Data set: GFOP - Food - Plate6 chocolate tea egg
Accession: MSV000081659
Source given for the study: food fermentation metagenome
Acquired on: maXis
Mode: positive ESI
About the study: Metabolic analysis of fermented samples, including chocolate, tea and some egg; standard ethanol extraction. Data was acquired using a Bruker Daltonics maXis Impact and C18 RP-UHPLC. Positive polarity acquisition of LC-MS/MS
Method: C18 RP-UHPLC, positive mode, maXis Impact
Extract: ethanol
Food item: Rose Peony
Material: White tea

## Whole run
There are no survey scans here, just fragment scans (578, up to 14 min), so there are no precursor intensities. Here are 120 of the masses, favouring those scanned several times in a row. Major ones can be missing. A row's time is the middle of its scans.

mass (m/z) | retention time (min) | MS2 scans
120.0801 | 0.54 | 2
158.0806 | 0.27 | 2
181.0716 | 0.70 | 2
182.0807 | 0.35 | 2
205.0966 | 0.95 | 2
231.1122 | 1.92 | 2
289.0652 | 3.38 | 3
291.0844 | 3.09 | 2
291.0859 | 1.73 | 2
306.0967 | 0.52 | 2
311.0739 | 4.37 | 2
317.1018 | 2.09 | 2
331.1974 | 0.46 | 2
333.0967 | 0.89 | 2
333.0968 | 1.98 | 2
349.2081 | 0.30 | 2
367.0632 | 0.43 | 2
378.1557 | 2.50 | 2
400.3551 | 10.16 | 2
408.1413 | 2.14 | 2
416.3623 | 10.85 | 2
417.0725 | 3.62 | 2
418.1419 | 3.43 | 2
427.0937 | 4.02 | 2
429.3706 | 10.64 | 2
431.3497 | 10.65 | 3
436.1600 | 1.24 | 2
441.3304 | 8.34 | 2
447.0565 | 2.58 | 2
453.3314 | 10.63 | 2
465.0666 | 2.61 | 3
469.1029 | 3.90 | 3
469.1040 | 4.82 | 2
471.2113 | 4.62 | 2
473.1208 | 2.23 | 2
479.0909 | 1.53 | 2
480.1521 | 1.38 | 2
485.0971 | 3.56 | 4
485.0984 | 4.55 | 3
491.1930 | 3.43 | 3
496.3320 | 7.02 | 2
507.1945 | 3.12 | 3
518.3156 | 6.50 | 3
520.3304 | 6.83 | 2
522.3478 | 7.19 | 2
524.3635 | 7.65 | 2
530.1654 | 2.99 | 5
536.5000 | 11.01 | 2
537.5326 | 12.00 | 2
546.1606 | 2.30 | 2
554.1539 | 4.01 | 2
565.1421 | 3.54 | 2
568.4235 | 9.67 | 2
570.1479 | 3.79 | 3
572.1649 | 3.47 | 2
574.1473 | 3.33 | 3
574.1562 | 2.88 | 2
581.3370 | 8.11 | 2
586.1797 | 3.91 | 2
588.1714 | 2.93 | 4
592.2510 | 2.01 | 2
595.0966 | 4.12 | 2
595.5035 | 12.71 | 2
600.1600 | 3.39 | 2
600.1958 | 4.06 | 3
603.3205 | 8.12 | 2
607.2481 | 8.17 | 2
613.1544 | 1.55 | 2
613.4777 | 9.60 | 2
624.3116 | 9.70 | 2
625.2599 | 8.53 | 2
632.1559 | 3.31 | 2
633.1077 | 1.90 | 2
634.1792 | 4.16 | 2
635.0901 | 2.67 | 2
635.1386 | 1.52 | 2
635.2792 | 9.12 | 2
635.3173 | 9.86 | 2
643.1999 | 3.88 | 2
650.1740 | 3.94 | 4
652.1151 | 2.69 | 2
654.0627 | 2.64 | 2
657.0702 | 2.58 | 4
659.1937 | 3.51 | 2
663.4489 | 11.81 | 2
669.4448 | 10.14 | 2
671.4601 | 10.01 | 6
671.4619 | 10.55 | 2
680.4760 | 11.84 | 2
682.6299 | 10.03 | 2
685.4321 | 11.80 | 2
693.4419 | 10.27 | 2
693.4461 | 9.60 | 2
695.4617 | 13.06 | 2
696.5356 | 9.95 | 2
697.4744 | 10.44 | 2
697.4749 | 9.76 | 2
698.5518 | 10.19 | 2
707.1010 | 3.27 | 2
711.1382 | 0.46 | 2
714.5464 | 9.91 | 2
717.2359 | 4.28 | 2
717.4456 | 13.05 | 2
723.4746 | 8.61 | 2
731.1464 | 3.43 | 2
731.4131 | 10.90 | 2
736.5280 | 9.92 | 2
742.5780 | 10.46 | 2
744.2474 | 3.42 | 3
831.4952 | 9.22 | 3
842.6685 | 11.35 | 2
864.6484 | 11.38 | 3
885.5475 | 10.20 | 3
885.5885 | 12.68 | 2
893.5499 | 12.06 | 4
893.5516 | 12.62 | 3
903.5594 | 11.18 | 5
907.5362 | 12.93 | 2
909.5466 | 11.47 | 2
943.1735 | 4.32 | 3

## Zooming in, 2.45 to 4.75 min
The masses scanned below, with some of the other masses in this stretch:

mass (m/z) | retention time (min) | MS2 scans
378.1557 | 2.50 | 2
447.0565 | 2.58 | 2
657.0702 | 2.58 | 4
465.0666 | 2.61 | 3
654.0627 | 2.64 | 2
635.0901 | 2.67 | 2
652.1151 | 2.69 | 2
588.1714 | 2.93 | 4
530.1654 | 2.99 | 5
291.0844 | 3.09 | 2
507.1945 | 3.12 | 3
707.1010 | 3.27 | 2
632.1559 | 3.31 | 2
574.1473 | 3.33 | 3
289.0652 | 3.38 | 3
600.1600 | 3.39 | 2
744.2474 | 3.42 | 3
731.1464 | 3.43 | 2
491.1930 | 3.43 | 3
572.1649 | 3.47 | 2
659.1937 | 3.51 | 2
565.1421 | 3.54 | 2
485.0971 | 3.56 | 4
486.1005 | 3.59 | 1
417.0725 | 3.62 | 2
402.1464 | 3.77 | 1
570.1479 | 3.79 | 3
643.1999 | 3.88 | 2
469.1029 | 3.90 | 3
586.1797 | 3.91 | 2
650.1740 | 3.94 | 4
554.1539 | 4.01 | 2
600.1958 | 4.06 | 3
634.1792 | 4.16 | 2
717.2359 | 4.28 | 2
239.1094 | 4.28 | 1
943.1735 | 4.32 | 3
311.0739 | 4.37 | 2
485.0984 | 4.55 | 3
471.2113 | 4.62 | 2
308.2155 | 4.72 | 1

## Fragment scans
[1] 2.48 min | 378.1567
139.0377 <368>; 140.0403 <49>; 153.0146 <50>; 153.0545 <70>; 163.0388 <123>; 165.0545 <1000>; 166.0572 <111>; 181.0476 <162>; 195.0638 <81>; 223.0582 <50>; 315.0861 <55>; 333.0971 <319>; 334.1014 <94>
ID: Ion formula probably C19H24NO7+.
Peak assignments:
- m/z 139.0377 C7H7O3+
- m/z 153.0545 C8H9O3+
- m/z 163.0388 C9H7O3+
- m/z 165.0545 C9H9O3+
- m/z 181.0476 C9H9O4+ loss of C10H15NO3
- m/z 195.0638 C10H11O4+ loss of C9H13NO3
- m/z 223.0582 C11H11O5+ loss of C8H13NO2
- m/z 315.0861 C17H15O6+
- m/z 333.0971 C17H17O7+ loss of C2H7N

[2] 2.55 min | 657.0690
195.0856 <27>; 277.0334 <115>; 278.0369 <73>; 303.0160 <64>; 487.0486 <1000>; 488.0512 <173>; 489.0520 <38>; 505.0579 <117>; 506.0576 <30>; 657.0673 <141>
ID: Ion C27H22NaO18+, likely [M+Na]+ of C27H22O18; structure open. Likely class: Tannins.
Peak assignments:
- m/z 277.0334 C13H9O7+
- m/z 657.0673 precursor
Ranked candidates for C27H22O18 [M+Na]+:
- Corilagin, O=C(OC1OC2COC(=O)c3cc(O)c(O)c(O)c3-c3c(cc(O)c(O)c3O)C(=O)OC(C2O)C1O)c1cc(O)c(O)c(O)c1 (11%)
- O=C(OC(C(=O)CO)C1OC(=O)c2cc(O)c(O)c(O)c2-c2c(cc(O)c(O)c2O)C(=O)OCC1O)c1cc(O)c(O)c(O)c1 (8%)
- sanguiin h4, O=C(OC1OC(CO)C(O)C2OC(=O)c3cc(O)c(O)c(O)c3-c3c(cc(O)c(O)c3O)C(=O)OC12)c1cc(O)c(O)c(O)c1 (6%)
- Strictinin, O=C(OC1OC2COC(=O)c3cc(O)c(O)c(O)c3-c3c(cc(O)c(O)c3O)C(=O)OC2C(O)C1O)c1cc(O)c(O)c(O)c1 (4%)
- Phyllanemblinin B, O=C(OC1OC(CO)C2OC(=O)c3cc(O)c(O)c(O)c3-c3c(cc(O)c(O)c3O)C(=O)OC1C2O)c1cc(O)c(O)c(O)c1 (4%)
- other (67%)

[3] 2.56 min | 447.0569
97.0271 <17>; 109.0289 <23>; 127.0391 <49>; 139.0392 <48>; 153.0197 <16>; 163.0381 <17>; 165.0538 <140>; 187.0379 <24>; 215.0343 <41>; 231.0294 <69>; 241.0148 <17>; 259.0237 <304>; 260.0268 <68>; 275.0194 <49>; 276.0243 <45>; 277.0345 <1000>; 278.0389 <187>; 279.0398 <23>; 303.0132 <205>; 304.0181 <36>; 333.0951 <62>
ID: Composition C20H15O12+; not identified further.
Peak assignments:
- m/z 127.0391 C6H7O3+
- m/z 139.0392 C7H7O3+
- m/z 165.0538 C9H9O3+
- m/z 259.0237 C13H7O6+ loss of C7H8O6
- m/z 277.0345 C13H9O7+ loss of C7H6O5

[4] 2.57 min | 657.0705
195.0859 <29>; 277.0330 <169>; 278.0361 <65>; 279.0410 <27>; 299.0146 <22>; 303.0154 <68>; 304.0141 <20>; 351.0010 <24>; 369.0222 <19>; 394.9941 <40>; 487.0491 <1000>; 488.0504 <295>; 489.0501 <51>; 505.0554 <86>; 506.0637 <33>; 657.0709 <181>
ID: Ion C27H22NaO18+, likely [M+Na]+ of C27H22O18; structure open.
Peak assignments:
- m/z 277.0330 C13H9O7+
- m/z 487.0491 C22H15O13+ loss of C5H7NaO5
- m/z 489.0501 C18H17O16+ loss of C9H5NaO2
- m/z 657.0709 precursor
Ranked candidates for C27H22O18 [M+Na]+:
- Corilagin, O=C(OC1OC2COC(=O)c3cc(O)c(O)c(O)c3-c3c(cc(O)c(O)c3O)C(=O)OC(C2O)C1O)c1cc(O)c(O)c(O)c1 (11%)
- O=C(OC(C(=O)CO)C1OC(=O)c2cc(O)c(O)c(O)c2-c2c(cc(O)c(O)c2O)C(=O)OCC1O)c1cc(O)c(O)c(O)c1 (8%)
- sanguiin h4, O=C(OC1OC(CO)C(O)C2OC(=O)c3cc(O)c(O)c(O)c3-c3c(cc(O)c(O)c3O)C(=O)OC12)c1cc(O)c(O)c(O)c1 (6%)
- Strictinin, O=C(OC1OC2COC(=O)c3cc(O)c(O)c(O)c3-c3c(cc(O)c(O)c3O)C(=O)OC2C(O)C1O)c1cc(O)c(O)c(O)c1 (4%)
- Phyllanemblinin B, O=C(OC1OC(CO)C2OC(=O)c3cc(O)c(O)c(O)c3-c3c(cc(O)c(O)c3O)C(=O)OC1C2O)c1cc(O)c(O)c(O)c1 (4%)
- other (67%)

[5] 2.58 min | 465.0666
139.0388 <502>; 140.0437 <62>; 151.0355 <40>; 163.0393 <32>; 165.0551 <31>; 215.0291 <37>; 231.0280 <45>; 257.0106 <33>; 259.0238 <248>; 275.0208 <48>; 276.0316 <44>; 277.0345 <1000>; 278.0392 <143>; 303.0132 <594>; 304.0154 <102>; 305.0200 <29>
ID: Ion C20H17O13+, likely [M+H]+ of C20H16O13; structure open.
Peak assignments:
- m/z 139.0388 C7H7O3+
- m/z 231.0280 C12H7O5+
- m/z 259.0238 C13H7O6+
- m/z 277.0345 C13H9O7+ loss of C7H8O6

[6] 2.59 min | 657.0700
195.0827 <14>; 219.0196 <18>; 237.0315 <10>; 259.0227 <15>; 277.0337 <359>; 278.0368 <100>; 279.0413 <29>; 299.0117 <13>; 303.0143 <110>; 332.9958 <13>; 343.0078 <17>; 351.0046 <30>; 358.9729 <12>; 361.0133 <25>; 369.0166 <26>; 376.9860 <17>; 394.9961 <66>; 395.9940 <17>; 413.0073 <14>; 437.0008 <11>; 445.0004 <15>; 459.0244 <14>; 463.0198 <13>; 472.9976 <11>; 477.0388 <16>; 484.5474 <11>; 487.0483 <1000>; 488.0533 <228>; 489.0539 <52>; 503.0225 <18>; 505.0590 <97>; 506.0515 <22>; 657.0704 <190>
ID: Ion C27H22NaO18+, likely [M+Na]+ of C27H22O18; structure open. Likely class: Tannins.
Peak assignments:
- m/z 277.0337 C13H9O7+
- m/z 657.0704 precursor
Ranked candidates for C27H22O18 [M+Na]+:
- Corilagin, O=C(OC1OC2COC(=O)c3cc(O)c(O)c(O)c3-c3c(cc(O)c(O)c3O)C(=O)OC(C2O)C1O)c1cc(O)c(O)c(O)c1 (11%)
- O=C(OC(C(=O)CO)C1OC(=O)c2cc(O)c(O)c(O)c2-c2c(cc(O)c(O)c2O)C(=O)OCC1O)c1cc(O)c(O)c(O)c1 (8%)
- sanguiin h4, O=C(OC1OC(CO)C(O)C2OC(=O)c3cc(O)c(O)c(O)c3-c3c(cc(O)c(O)c3O)C(=O)OC12)c1cc(O)c(O)c(O)c1 (6%)
- Strictinin, O=C(OC1OC2COC(=O)c3cc(O)c(O)c(O)c3-c3c(cc(O)c(O)c3O)C(=O)OC2C(O)C1O)c1cc(O)c(O)c(O)c1 (4%)
- Phyllanemblinin B, O=C(OC1OC(CO)C2OC(=O)c3cc(O)c(O)c(O)c3-c3c(cc(O)c(O)c3O)C(=O)OC1C2O)c1cc(O)c(O)c(O)c1 (4%)
- other (67%)

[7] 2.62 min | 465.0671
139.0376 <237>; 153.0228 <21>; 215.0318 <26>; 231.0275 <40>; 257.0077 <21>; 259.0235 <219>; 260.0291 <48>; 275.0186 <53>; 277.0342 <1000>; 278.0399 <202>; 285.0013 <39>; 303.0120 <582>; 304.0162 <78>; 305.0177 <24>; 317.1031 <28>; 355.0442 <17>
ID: Ion C20H17O13+, likely [M+H]+ of C20H16O13; structure open. Likely class: Tannins.
Peak assignments:
- m/z 139.0376 C7H7O3+
- m/z 259.0235 C13H7O6+
- m/z 275.0186 C13H7O7+ loss of C7H10O6
- m/z 277.0342 C13H9O7+ loss of C7H8O6

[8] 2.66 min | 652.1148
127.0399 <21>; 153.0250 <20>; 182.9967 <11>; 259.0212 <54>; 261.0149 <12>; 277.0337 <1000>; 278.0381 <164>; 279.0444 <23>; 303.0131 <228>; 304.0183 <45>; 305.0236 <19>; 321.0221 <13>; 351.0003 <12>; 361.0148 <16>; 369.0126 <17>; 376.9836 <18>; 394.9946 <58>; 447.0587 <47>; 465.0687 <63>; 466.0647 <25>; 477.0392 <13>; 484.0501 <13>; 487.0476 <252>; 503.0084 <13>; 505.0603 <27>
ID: [M+NH4]+ of C27H22O18. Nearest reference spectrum Corilagin, O=C(OC1OC2COC(=O)c3cc(O)c(O)c(O)c3-c3c(cc(O)c(O)c3O)C(=O)OC(C2O)C1O)c1cc(O)c(O)c(O)c1; the fit is partial, so an isomer is as likely. Belongs to Phenylpropanoids and polyketides / Tannins.
Peak assignments:
- m/z 259.0212 C13H7O6+
- m/z 277.0337 C13H9O7+
- m/z 321.0221 C14H9O9+
- m/z 447.0587 C13H19O17+

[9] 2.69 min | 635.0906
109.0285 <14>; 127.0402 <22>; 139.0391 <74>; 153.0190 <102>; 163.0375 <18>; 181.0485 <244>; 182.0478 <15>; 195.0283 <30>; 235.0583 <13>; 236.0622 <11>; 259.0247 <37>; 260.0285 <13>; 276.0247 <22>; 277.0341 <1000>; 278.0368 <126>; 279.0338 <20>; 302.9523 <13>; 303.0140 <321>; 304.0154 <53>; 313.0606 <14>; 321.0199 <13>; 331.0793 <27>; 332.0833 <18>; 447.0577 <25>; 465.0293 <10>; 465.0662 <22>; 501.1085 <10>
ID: Comes out with scan 8, and together they fit one molecule, C27H22O18, as [M+NH4]+ there and [M+H]+ here. So this ion is probably C27H23O18+.
Peak assignments:
- m/z 139.0391 C7H7O3+
- m/z 181.0485 C9H9O4+
- m/z 277.0341 C13H9O7+
Ranked candidates for C27H22O18 [M+H]+:
- Corilagin, O=C(OC1OC2COC(=O)c3cc(O)c(O)c(O)c3-c3c(cc(O)c(O)c3O)C(=O)OC(C2O)C1O)c1cc(O)c(O)c(O)c1 (16%)
- Strictinin, O=C(OC1OC2COC(=O)c3cc(O)c(O)c(O)c3-c3c(cc(O)c(O)c3O)C(=O)OC2C(O)C1O)c1cc(O)c(O)c(O)c1 (5%)
- other (79%)

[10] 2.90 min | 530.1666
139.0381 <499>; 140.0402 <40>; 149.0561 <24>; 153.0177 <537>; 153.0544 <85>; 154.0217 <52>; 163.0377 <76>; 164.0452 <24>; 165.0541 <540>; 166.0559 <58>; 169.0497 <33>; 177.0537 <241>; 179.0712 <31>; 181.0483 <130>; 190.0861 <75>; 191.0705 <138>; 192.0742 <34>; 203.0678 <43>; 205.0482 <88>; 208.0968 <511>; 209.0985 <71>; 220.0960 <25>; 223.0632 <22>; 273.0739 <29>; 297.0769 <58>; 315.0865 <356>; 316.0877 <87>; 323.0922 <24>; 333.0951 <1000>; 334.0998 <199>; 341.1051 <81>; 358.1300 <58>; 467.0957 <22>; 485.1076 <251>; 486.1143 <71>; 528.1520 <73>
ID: Losses from the precursor: C2H7N to 485.1076. By mass alone: 153.0544 C8H9O3+. Formula candidates: C23H32NO11S+ 0.08.

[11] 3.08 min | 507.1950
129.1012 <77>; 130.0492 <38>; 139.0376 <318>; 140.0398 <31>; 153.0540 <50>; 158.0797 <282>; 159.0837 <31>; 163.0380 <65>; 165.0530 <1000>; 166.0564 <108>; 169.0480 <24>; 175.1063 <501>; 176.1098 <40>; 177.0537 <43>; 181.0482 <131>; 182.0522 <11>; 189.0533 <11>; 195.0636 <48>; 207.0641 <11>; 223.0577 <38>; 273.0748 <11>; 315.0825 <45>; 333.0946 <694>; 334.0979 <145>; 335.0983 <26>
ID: Ion C24H31N2O10+, likely [M+H]+ of C24H30N2O10; structure open.
Peak assignments:
- m/z 129.1012 C6H13N2O+
- m/z 139.0376 C7H7O3+
- m/z 153.0540 C8H9O3+
- m/z 158.0797 C7H12NO3+
- m/z 163.0380 C9H7O3+
- m/z 165.0530 C9H9O3+
- m/z 175.1063 C7H15N2O3+
- m/z 177.0537 C10H9O3+
- m/z 181.0482 C9H9O4+
- m/z 195.0636 C10H11O4+
- m/z 333.0946 C17H17O7+ loss of C7H14N2O3

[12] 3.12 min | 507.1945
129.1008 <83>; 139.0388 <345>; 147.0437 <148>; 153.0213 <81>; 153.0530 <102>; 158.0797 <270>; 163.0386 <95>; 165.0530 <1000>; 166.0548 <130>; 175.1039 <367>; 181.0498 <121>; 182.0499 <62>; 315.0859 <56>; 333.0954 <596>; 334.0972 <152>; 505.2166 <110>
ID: Ion C24H31N2O10+, likely [M+H]+ of C24H30N2O10; structure open.
Peak assignments:
- m/z 129.1008 C6H13N2O+
- m/z 139.0388 C7H7O3+
- m/z 147.0437 C9H7O2+
- m/z 153.0530 C8H9O3+
- m/z 158.0797 C7H12NO3+
- m/z 163.0386 C9H7O3+
- m/z 165.0530 C9H9O3+
- m/z 315.0859 C17H15O6+ loss of C7H16N2O4
- m/z 333.0954 C17H17O7+ loss of C7H14N2O3

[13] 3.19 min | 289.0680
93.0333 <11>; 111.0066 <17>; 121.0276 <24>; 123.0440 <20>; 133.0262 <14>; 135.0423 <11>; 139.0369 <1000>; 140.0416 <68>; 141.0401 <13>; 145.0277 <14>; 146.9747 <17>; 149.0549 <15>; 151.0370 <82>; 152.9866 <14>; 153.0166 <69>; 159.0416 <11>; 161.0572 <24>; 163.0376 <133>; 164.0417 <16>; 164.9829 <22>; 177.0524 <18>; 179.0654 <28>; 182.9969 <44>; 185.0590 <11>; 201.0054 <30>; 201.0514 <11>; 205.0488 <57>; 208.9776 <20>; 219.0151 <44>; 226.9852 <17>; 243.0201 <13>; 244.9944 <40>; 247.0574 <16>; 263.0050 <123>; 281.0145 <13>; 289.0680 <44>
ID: Ion formula probably C15H13O6+. A better scan would help confirm this. Some main peaks are unassigned, so the spectrum may be mixed.

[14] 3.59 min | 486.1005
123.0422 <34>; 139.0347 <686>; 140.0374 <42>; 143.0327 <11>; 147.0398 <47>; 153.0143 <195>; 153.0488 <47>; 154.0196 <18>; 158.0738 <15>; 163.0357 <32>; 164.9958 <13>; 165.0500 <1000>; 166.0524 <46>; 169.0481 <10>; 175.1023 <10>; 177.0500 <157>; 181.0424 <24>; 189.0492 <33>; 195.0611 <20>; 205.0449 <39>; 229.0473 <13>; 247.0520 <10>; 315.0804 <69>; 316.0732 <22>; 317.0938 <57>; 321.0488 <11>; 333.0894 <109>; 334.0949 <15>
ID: No annotation.

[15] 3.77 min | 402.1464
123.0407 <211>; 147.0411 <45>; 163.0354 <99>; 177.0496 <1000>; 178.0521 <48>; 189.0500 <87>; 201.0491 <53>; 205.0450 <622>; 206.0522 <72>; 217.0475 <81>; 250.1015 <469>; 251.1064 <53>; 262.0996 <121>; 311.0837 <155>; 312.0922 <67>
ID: Losses from the precursor: C3H9NO2 to 311.0837. Formula candidates: C14H25N3NaO9+ 0.10.

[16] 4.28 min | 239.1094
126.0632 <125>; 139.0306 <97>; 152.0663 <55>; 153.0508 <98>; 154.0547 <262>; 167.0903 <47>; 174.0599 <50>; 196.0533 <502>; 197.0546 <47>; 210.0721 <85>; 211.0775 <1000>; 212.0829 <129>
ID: Losses from the precursor: C2H4 to 211.0775. Formula candidates: C13H19O2S+ 0.17.

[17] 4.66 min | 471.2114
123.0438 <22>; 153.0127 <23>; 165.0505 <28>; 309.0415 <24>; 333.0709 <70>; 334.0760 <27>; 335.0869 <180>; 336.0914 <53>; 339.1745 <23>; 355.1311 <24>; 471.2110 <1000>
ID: Formula candidates: C25H31N2O7+ 0.54. If right, neutral C25H30N2O7, [M+H]+. Under C25H31N2O7+: assigned product ions: 355.1311 C24H19O3+, 335.0869 C15H15N2O7+, 333.0709 C15H13N2O7+, 165.0505 C4H9N2O5+, 153.0127 C2H5N2O6+, 123.0438 C7H7O2+.

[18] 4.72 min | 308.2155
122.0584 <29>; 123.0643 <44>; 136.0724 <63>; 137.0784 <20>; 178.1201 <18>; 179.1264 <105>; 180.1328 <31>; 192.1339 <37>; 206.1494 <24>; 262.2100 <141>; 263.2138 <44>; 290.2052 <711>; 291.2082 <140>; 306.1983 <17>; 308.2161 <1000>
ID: Losses from the precursor: H2O to 290.2052, CH2O2 to 262.2100.

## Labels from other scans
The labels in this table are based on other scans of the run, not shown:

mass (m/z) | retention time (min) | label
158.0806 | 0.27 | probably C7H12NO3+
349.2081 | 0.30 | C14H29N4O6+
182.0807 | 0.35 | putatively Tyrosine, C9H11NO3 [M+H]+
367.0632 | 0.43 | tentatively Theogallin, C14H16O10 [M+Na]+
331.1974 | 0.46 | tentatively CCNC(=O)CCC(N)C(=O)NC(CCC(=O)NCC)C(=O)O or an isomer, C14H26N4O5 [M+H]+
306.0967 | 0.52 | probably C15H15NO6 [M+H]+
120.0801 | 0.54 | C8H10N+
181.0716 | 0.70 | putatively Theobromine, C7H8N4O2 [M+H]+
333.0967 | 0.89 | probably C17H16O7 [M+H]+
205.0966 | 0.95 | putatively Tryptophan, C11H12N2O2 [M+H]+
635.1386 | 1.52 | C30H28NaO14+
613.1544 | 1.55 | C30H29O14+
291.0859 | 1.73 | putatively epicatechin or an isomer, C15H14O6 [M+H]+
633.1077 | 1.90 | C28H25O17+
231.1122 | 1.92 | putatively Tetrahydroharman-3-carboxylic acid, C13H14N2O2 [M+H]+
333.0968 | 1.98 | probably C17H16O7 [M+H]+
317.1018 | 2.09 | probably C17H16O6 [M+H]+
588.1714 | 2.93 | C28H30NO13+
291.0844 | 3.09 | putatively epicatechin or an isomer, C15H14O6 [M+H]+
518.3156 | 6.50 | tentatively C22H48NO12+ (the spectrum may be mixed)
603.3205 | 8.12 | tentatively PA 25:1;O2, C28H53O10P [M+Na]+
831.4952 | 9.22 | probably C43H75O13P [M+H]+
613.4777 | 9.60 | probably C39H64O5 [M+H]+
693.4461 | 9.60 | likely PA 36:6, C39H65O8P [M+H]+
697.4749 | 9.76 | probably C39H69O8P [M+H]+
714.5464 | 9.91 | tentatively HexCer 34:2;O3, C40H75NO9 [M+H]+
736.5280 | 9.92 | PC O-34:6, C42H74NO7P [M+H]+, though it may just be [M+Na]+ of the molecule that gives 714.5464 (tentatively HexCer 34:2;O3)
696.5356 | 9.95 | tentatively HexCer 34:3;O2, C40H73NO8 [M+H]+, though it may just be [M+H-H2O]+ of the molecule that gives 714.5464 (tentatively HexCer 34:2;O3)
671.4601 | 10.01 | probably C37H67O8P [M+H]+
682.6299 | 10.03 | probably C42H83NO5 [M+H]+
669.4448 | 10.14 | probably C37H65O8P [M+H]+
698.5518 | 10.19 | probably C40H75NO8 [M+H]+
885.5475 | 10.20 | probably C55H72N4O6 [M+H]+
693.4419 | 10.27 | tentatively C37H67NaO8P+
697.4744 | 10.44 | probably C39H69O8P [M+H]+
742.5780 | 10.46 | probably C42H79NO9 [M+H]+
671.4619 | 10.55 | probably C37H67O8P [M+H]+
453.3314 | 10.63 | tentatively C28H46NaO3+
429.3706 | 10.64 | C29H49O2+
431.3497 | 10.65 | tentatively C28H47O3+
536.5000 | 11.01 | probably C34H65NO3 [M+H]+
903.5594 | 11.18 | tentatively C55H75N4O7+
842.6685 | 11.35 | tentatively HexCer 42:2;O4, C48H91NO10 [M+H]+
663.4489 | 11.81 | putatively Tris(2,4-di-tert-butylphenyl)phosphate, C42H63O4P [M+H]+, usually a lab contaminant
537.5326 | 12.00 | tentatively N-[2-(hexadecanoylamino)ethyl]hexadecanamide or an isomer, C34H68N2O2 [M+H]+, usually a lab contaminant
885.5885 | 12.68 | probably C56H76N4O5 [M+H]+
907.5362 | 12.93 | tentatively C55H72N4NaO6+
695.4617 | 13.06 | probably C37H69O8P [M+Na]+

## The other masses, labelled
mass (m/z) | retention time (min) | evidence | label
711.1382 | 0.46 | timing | probably [2M+Na]+ of the molecule that gives 367.0632 (tentatively Theogallin)
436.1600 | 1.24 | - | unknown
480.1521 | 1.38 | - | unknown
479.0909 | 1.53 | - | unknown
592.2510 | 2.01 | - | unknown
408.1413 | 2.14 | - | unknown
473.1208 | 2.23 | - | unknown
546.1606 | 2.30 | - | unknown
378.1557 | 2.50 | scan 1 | tentatively C19H24NO7+
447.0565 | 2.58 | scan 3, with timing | probably [M+H-H2O]+ of the molecule that gives 465.0666 (C20H16O13)
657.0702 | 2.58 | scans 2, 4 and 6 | probably C27H22O18 [M+Na]+
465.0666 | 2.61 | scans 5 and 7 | probably C20H16O13 [M+H]+
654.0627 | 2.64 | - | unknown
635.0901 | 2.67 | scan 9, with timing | probably [M+H]+ of the molecule that gives 652.1151 (tentatively Corilagin or an isomer)
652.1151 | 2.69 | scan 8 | tentatively Corilagin or an isomer, C27H22O18 [M+NH4]+
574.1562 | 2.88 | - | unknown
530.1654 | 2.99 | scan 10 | unknown
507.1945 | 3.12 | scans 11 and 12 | probably C24H30N2O10 [M+H]+
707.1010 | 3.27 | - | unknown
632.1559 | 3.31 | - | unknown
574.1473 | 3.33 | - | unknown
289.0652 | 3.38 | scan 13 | tentatively C15H13O6+ (the spectrum may be mixed)
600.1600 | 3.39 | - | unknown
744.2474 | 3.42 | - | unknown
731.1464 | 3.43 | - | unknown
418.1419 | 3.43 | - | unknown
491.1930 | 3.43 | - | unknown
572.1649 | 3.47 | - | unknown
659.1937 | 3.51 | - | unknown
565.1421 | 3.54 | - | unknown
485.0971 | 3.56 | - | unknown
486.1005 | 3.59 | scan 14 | unknown
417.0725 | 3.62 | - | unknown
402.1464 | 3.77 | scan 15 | unknown
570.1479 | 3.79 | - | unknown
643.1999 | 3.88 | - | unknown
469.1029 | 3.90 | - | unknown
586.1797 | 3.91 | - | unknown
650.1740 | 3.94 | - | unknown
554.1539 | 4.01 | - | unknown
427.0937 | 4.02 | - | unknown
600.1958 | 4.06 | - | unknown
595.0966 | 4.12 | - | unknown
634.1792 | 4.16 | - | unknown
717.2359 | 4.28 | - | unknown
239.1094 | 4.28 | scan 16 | unknown
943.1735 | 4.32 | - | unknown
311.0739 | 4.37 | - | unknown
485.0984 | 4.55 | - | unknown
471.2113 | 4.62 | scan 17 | unknown
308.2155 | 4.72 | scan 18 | unknown
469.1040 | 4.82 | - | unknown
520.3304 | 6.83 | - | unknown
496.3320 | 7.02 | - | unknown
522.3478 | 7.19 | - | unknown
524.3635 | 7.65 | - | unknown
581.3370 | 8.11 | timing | probably [M+H]+ of the molecule that gives 603.3205 (tentatively PA 25:1;O2)
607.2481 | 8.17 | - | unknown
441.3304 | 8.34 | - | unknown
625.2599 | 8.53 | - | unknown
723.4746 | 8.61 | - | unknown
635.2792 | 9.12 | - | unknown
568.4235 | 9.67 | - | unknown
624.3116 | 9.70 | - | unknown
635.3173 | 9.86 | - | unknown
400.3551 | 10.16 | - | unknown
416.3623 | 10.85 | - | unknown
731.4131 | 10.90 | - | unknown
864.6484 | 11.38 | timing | probably [M+Na]+ of the molecule that gives 842.6685 (tentatively HexCer 42:2;O4)
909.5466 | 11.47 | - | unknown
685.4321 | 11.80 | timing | probably [M+Na]+ of the molecule that gives 663.4489 (putatively Tris(2,4-di-tert-butylphenyl)phosphate), usually a lab contaminant
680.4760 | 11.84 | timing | probably [M+NH4]+ of the molecule that gives 663.4489 (putatively Tris(2,4-di-tert-butylphenyl)phosphate), usually a lab contaminant
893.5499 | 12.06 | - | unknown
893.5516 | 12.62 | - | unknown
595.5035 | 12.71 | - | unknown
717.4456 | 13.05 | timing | probably [M+2Na-H]+ of the molecule that gives 695.4617 (C37H69O8P)

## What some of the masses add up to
- At 0.43 min, 2 masses probably come from one molecule, tentatively Theogallin (C14H16O10): 367.0632 [M+Na]+ and 711.1382 [2M+Na]+.
- At 2.61 min, 2 masses probably come from one molecule, C20H16O13: 465.0666 [M+H]+ and 447.0565 [M+H-H2O]+.
- At 2.69 min, 2 masses probably come from one molecule, tentatively Corilagin or an isomer (C27H22O18): 652.1151 [M+NH4]+ and 635.0901 [M+H]+.
- At 8.12 min, 2 masses probably come from one molecule, tentatively PA 25:1;O2 (C28H53O10P): 603.3205 [M+Na]+ and 581.3370 [M+H]+.
- At 11.35 min, 2 masses probably come from one molecule, tentatively HexCer 42:2;O4 (C48H91NO10): 842.6685 [M+H]+ and 864.6484 [M+Na]+.
- At 11.81 min, 3 masses probably come from one molecule, putatively Tris(2,4-di-tert-butylphenyl)phosphate (C42H63O4P), usually a lab contaminant: 663.4489 [M+H]+, 685.4321 [M+Na]+ and 680.4760 [M+NH4]+.
- At 13.06 min, 2 masses probably come from one molecule, C37H69O8P: 695.4617 [M+Na]+ and 717.4456 [M+2Na-H]+.